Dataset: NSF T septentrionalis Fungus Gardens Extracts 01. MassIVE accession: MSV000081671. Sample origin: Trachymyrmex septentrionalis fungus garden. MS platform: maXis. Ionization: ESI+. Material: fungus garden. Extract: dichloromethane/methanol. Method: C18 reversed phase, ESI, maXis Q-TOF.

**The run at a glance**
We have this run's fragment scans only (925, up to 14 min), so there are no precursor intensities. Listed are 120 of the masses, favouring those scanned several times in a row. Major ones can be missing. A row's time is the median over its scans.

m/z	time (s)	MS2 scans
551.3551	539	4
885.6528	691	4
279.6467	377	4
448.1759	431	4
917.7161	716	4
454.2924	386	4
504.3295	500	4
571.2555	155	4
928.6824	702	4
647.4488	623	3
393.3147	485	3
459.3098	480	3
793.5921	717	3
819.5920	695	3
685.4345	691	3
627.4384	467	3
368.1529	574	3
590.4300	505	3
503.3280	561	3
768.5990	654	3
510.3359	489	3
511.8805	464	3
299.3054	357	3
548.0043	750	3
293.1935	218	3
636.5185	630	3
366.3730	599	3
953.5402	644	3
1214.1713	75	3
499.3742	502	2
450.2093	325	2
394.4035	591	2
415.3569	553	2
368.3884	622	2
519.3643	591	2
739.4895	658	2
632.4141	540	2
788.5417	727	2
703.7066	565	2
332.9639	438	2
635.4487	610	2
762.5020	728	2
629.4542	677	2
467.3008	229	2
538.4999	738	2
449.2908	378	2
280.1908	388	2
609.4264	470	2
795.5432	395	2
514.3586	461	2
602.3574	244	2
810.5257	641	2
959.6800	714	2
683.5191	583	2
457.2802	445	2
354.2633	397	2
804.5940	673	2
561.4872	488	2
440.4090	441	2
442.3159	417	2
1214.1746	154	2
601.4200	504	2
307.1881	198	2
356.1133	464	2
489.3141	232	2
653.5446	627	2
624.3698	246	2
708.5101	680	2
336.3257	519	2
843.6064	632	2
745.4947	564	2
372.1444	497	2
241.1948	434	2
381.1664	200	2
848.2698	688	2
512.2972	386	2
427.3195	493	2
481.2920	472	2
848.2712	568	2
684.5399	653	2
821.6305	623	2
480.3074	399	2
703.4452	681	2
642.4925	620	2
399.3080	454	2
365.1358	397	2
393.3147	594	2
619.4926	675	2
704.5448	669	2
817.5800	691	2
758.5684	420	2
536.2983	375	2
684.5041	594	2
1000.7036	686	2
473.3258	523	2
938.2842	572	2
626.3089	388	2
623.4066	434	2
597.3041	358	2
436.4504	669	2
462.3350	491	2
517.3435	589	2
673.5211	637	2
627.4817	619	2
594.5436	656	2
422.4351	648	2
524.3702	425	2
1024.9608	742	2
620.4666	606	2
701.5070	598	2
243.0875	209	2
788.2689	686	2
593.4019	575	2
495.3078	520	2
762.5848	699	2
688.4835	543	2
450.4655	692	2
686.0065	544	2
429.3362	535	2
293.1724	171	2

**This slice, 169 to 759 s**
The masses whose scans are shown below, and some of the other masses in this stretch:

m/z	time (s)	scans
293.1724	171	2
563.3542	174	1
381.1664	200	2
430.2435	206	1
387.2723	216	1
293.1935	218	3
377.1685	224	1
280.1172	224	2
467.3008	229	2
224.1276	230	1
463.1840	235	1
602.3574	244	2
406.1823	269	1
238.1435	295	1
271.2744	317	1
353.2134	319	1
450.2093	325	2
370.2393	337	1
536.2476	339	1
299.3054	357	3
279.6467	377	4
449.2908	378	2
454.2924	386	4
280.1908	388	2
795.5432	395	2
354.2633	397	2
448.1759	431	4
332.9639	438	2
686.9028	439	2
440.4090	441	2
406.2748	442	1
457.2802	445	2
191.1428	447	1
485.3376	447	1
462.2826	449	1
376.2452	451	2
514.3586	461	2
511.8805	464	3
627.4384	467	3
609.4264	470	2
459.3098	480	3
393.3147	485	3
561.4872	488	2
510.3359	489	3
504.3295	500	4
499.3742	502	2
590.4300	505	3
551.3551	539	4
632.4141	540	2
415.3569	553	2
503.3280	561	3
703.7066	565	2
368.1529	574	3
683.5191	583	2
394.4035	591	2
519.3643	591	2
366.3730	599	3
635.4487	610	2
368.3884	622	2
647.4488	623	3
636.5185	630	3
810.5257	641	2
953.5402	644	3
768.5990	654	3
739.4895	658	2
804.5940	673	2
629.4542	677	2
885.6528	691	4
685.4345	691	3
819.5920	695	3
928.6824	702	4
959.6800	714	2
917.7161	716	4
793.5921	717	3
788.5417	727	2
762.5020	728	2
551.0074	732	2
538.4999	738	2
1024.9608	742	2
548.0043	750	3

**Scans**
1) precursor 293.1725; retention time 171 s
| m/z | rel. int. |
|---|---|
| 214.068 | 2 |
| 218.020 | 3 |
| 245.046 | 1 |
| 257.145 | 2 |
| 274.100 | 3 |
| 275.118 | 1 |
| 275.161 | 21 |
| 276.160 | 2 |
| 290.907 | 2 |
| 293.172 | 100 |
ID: Ion formula probably C15H26NaO4+.
Peak formulas, by exact mass:
  275.161: C15H24NaO3+
  293.172: C15H26NaO4+ precursor

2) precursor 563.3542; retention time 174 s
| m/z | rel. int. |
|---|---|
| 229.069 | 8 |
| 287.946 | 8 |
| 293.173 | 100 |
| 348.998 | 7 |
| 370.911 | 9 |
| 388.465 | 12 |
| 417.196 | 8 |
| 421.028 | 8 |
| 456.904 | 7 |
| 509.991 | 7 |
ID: Ion formula probably C30H52NaO8+.

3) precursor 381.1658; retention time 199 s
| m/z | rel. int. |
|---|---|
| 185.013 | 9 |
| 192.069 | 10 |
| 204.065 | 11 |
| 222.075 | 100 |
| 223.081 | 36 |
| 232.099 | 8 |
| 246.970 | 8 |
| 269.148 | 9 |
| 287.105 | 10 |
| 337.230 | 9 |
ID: Ion formula probably C18H25N2O7+. A better scan would help confirm this.

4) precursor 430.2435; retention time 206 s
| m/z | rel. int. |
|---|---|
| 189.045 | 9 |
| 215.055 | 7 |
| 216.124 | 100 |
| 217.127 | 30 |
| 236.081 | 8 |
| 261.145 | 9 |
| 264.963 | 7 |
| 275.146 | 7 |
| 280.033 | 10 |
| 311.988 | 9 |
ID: Tentatively COC(=O)CCC(=O)OCCN1C(C)(C)CC(OC(=O)CCC(=O)OC)CC1(C)C (C21H35NO8, [M+H]+). A better scan would help confirm this.
Peak formulas, by exact mass:
  215.055: C9H11O6+
  216.124: C10H18NO4+
Structure candidates for C21H35NO8 [M+H]+, most likely first:
  COC(=O)CCC(=O)OCCN1C(C)(C)CC(OC(=O)CCC(=O)OC)CC1(C)C 0.63
  other 0.37

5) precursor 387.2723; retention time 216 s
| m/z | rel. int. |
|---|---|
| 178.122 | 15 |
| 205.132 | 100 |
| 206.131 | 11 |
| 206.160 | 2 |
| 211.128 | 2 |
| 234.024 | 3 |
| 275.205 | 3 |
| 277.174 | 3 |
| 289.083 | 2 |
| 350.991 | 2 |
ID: Ion formula probably C20H36N4NaO2+. A better scan would help confirm this.
Peak formulas, by exact mass:
  178.122: C11H16NO+
  205.132: C10H18N2NaO+

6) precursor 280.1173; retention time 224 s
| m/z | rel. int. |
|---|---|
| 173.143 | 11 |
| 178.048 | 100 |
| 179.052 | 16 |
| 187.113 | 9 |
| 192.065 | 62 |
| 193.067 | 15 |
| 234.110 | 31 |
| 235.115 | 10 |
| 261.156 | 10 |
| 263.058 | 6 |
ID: Ion formula C14H18NO5+; adduct and structure open. A better scan would help confirm this.

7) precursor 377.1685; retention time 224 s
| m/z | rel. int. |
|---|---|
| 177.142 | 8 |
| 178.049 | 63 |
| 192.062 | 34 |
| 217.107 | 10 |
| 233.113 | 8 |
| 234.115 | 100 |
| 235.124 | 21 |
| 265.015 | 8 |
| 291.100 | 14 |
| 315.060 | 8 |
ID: C19H25N2O6+; most likely C19H24N2O6 as [M+H]+. No structure assigned.
Peak formulas, by exact mass:
  217.107: C10H17O5+
  233.113: C9H17N2O5+
  234.115: C16H14N2+•
  235.124: C16H15N2+
Structure candidates for C19H24N2O6 [M+H]+, most likely first:
  CC(C)CC(C(=O)N1CCCC1C(=O)O)N1Cc2c(O)cc(O)cc2C1=O (in silico) 0.18
  other 0.82

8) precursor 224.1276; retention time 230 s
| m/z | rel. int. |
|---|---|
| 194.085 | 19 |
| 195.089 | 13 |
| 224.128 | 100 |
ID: Ion formula C12H18NO3+; adduct and structure open. A better scan would help confirm this.

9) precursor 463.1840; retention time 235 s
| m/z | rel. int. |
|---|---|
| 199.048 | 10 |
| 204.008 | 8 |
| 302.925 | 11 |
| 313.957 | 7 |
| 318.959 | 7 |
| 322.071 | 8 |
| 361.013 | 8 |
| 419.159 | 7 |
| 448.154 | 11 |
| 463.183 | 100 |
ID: Ion formula probably C24H28N2NaO6+. This ion alone may not settle the call.

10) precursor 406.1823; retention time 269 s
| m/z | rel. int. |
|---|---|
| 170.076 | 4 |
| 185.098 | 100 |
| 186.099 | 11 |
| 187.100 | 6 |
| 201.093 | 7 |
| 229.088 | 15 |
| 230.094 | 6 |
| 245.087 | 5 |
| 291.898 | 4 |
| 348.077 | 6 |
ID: Ion formula probably C22H26F2NO4+.
Peak formulas, by exact mass:
  201.093: C7H15F2O4+
  229.088: C11H14FO4+

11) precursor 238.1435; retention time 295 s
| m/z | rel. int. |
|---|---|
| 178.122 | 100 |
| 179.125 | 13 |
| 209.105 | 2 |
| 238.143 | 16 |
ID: C13H20NO3+; most likely C13H19NO3 as [M+H]+. No structure assigned. A better scan would help confirm this.
Peak formulas, by exact mass:
  178.122: C11H16NO+
  238.143: C13H20NO3+ precursor

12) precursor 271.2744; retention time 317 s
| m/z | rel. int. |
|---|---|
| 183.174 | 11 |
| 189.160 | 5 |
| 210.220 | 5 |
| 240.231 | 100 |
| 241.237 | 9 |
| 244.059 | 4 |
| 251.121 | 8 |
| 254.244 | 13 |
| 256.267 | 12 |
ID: Tentatively N-[3-(methylamino)propyl]dodecanamide, CCCCCCCCCCCC(=O)NCCCNC or a related isomer (C16H34N2O, [M+H]+). A better scan would help confirm this.
Peak formulas, by exact mass:
  183.174: C12H23O+
  240.231: C15H30NO+

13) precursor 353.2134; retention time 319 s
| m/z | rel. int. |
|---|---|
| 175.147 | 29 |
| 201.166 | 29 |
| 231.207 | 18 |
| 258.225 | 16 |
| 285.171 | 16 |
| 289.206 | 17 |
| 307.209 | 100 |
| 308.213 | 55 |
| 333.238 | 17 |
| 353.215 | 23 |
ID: Ion formula probably C20H33O3S+. A better scan would help confirm this. Some main peaks are unassigned, so the spectrum may be mixed.

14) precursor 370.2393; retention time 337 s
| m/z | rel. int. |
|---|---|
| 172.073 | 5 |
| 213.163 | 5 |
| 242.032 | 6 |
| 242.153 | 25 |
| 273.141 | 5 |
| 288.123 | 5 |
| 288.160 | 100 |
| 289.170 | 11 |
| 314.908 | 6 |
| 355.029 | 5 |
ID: Ion formula probably C23H32NO3+. A better scan would help confirm this.
Peak formulas, by exact mass:
  213.163: C16H21+
  242.153: C16H20NO+
  288.160: C17H22NO3+

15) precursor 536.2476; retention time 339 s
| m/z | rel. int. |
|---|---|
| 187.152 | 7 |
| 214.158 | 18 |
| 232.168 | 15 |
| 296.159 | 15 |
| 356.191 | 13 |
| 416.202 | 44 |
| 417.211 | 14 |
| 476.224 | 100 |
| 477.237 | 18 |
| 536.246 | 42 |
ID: Ion formula probably C25H39NNaO10+. A better scan would help confirm this.
Peak formulas, by exact mass:
  214.158: C15H20N+
  356.191: C14H30NO9+
  417.211: C20H33O9+
  476.224: C23H35NNaO8+
  477.237: C25H35NO8+•
  536.246: C25H39NNaO10+ precursor

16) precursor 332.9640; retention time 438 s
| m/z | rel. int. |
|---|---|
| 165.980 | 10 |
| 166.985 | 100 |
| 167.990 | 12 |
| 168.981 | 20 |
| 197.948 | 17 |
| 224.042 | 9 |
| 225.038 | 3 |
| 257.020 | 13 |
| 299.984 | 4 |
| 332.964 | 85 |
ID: Likely inorganic or metal-containing ion.

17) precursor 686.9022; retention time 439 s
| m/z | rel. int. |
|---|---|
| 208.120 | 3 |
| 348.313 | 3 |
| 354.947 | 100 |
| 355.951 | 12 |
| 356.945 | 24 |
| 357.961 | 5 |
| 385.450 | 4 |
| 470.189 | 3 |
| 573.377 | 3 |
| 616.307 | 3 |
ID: Likely inorganic or metal-containing ion.

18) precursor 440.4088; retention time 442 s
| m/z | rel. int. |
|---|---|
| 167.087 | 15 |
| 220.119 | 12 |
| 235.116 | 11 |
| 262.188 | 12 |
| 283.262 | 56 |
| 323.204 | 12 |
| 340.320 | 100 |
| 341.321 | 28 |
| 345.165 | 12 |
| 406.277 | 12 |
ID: Ion formula probably C27H54NO3+.
Peak formulas, by exact mass:
  283.262: C18H35O2+
  340.320: C21H42NO2+

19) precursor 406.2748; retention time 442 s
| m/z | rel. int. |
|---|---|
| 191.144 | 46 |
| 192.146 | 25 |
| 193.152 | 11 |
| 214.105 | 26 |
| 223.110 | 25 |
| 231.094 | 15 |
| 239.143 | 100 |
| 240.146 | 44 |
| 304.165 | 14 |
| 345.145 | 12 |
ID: Ion formula probably C27H36NO2+. A better scan would help confirm this.

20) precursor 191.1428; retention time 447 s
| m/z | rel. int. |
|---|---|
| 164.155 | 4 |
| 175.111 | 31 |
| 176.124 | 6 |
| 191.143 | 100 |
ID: Ion formula probably C13H19O+.
Peak formulas, by exact mass:
  175.111: C12H15O+
  191.143: C13H19O+ precursor
Structure candidates for C13H18O [M+H]+, most likely first:
  1-(4-pentylphenyl)ethanone, CCCCCc1ccc(C(C)=O)cc1 0.15
  other 0.85

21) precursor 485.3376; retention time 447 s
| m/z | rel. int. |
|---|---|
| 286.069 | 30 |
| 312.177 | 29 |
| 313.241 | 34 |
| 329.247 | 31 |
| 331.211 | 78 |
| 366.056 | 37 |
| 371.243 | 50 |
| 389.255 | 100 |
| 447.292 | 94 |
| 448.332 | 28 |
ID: Ion formula probably C29H45N2O4+. A better scan would help confirm this.

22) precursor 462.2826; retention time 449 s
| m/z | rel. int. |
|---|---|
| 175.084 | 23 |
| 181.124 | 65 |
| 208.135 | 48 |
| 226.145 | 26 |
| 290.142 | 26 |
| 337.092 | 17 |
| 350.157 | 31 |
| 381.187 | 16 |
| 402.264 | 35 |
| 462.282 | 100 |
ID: Ion formula probably C24H41NNaO6+. A better scan would help confirm this.

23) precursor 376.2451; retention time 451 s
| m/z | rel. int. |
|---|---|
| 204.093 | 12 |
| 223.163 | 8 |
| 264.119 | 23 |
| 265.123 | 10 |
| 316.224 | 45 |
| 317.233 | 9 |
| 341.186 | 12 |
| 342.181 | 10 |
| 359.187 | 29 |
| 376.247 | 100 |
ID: Ion formula probably C20H35NNaO4+. A better scan would help confirm this.

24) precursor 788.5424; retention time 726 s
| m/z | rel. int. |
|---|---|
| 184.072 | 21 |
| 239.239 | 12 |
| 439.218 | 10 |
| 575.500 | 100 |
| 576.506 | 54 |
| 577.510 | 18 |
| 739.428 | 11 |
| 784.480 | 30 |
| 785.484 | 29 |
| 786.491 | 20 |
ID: Ion formula C42H79NO10P+; adduct and structure open. A better scan would help confirm this.

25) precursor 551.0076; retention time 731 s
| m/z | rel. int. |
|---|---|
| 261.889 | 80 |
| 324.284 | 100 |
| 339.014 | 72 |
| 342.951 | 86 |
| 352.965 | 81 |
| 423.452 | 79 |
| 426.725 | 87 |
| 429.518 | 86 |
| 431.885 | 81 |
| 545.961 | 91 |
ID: Likely inorganic or metal-containing ion.

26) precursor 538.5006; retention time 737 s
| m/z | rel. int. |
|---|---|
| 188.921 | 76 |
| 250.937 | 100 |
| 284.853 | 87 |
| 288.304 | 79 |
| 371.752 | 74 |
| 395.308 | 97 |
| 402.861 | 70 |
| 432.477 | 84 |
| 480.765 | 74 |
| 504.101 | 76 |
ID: Likely inorganic or metal-containing ion.

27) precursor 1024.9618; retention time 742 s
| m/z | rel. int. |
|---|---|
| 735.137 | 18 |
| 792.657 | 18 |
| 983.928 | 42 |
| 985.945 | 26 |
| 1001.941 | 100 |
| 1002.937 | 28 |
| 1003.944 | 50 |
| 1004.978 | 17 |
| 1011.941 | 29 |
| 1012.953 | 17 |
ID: Ion formula probably C67H126NO5+. Some main peaks are unassigned, so the spectrum may be mixed.

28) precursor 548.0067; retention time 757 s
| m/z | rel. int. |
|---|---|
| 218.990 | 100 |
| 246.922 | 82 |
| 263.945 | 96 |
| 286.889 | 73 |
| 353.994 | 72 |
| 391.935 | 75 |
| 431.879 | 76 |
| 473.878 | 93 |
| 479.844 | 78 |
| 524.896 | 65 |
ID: Likely inorganic or metal-containing ion.

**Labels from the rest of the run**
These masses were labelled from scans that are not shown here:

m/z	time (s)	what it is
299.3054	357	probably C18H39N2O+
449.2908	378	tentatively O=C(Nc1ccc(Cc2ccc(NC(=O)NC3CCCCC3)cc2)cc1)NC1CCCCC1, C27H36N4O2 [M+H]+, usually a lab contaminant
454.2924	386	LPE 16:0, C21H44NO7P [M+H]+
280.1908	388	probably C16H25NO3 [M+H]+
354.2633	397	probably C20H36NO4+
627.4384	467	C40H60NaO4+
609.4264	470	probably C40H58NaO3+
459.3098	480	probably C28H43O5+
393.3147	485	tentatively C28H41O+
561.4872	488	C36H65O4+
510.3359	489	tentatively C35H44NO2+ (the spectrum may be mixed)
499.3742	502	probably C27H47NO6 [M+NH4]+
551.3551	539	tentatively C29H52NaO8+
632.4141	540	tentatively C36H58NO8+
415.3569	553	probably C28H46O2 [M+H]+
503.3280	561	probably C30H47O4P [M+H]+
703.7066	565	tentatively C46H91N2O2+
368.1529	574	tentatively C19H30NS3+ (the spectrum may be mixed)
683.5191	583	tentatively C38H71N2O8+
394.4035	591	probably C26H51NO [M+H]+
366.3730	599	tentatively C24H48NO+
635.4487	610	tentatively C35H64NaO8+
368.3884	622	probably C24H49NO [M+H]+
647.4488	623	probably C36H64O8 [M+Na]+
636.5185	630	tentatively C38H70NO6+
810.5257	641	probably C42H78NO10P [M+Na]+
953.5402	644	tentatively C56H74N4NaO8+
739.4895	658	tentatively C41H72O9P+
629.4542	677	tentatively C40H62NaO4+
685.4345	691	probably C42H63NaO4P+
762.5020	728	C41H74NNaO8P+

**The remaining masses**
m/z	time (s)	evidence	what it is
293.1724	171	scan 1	tentatively C15H26NaO4+
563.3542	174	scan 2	tentatively C30H52NaO8+
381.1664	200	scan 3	tentatively C18H25N2O7+
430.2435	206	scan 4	tentatively COC(=O)CCC(=O)OCCN1C(C)(C)CC(OC(=O)CCC(=O)OC)CC1(C)C, C21H35NO8 [M+H]+, usually a lab contaminant
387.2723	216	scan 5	tentatively C20H36N4NaO2+
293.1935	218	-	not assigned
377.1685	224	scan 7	probably C19H24N2O6 [M+H]+
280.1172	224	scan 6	probably C14H18NO5+
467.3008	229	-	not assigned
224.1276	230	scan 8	probably C12H18NO3+
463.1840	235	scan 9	tentatively C24H28N2NaO6+
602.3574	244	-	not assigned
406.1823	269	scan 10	tentatively C22H26F2NO4+
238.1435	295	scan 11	probably C13H19NO3 [M+H]+
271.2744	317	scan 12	tentatively N-[3-(methylamino)propyl]dodecanamide or an isomer, C16H34N2O [M+H]+, usually a lab contaminant
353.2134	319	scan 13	tentatively C20H33O3S+ (the spectrum may be mixed)
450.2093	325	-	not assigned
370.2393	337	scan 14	tentatively C23H32NO3+
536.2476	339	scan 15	tentatively C25H39NNaO10+
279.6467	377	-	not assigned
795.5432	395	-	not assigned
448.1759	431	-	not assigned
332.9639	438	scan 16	probably an inorganic or metal-containing ion
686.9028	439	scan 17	probably an inorganic or metal-containing ion
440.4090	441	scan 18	tentatively C27H54NO3+
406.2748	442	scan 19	tentatively C27H36NO2+
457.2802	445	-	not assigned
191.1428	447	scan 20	tentatively C13H19O+
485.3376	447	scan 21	tentatively C29H45N2O4+
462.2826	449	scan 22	tentatively C24H41NNaO6+
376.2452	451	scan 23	tentatively C20H35NNaO4+
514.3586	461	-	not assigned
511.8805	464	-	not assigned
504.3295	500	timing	probably [M+Na]+ of the molecule that gives 499.3742 (C27H47NO6)
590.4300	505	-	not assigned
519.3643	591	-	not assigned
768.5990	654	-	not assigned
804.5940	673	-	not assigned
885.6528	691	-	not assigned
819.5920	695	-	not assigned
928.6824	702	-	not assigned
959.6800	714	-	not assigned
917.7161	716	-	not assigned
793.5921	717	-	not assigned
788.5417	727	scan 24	probably C42H79NO10P+
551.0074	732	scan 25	probably an inorganic or metal-containing ion
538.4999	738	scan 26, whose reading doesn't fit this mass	not assigned
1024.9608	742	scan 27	tentatively C67H126NO5+ (the spectrum may be mixed)
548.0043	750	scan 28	probably an inorganic or metal-containing ion

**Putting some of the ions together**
- At 502 s, 2 masses probably come from one molecule, C27H47NO6: 499.3742 [M+NH4]+ and 504.3295 [M+Na]+.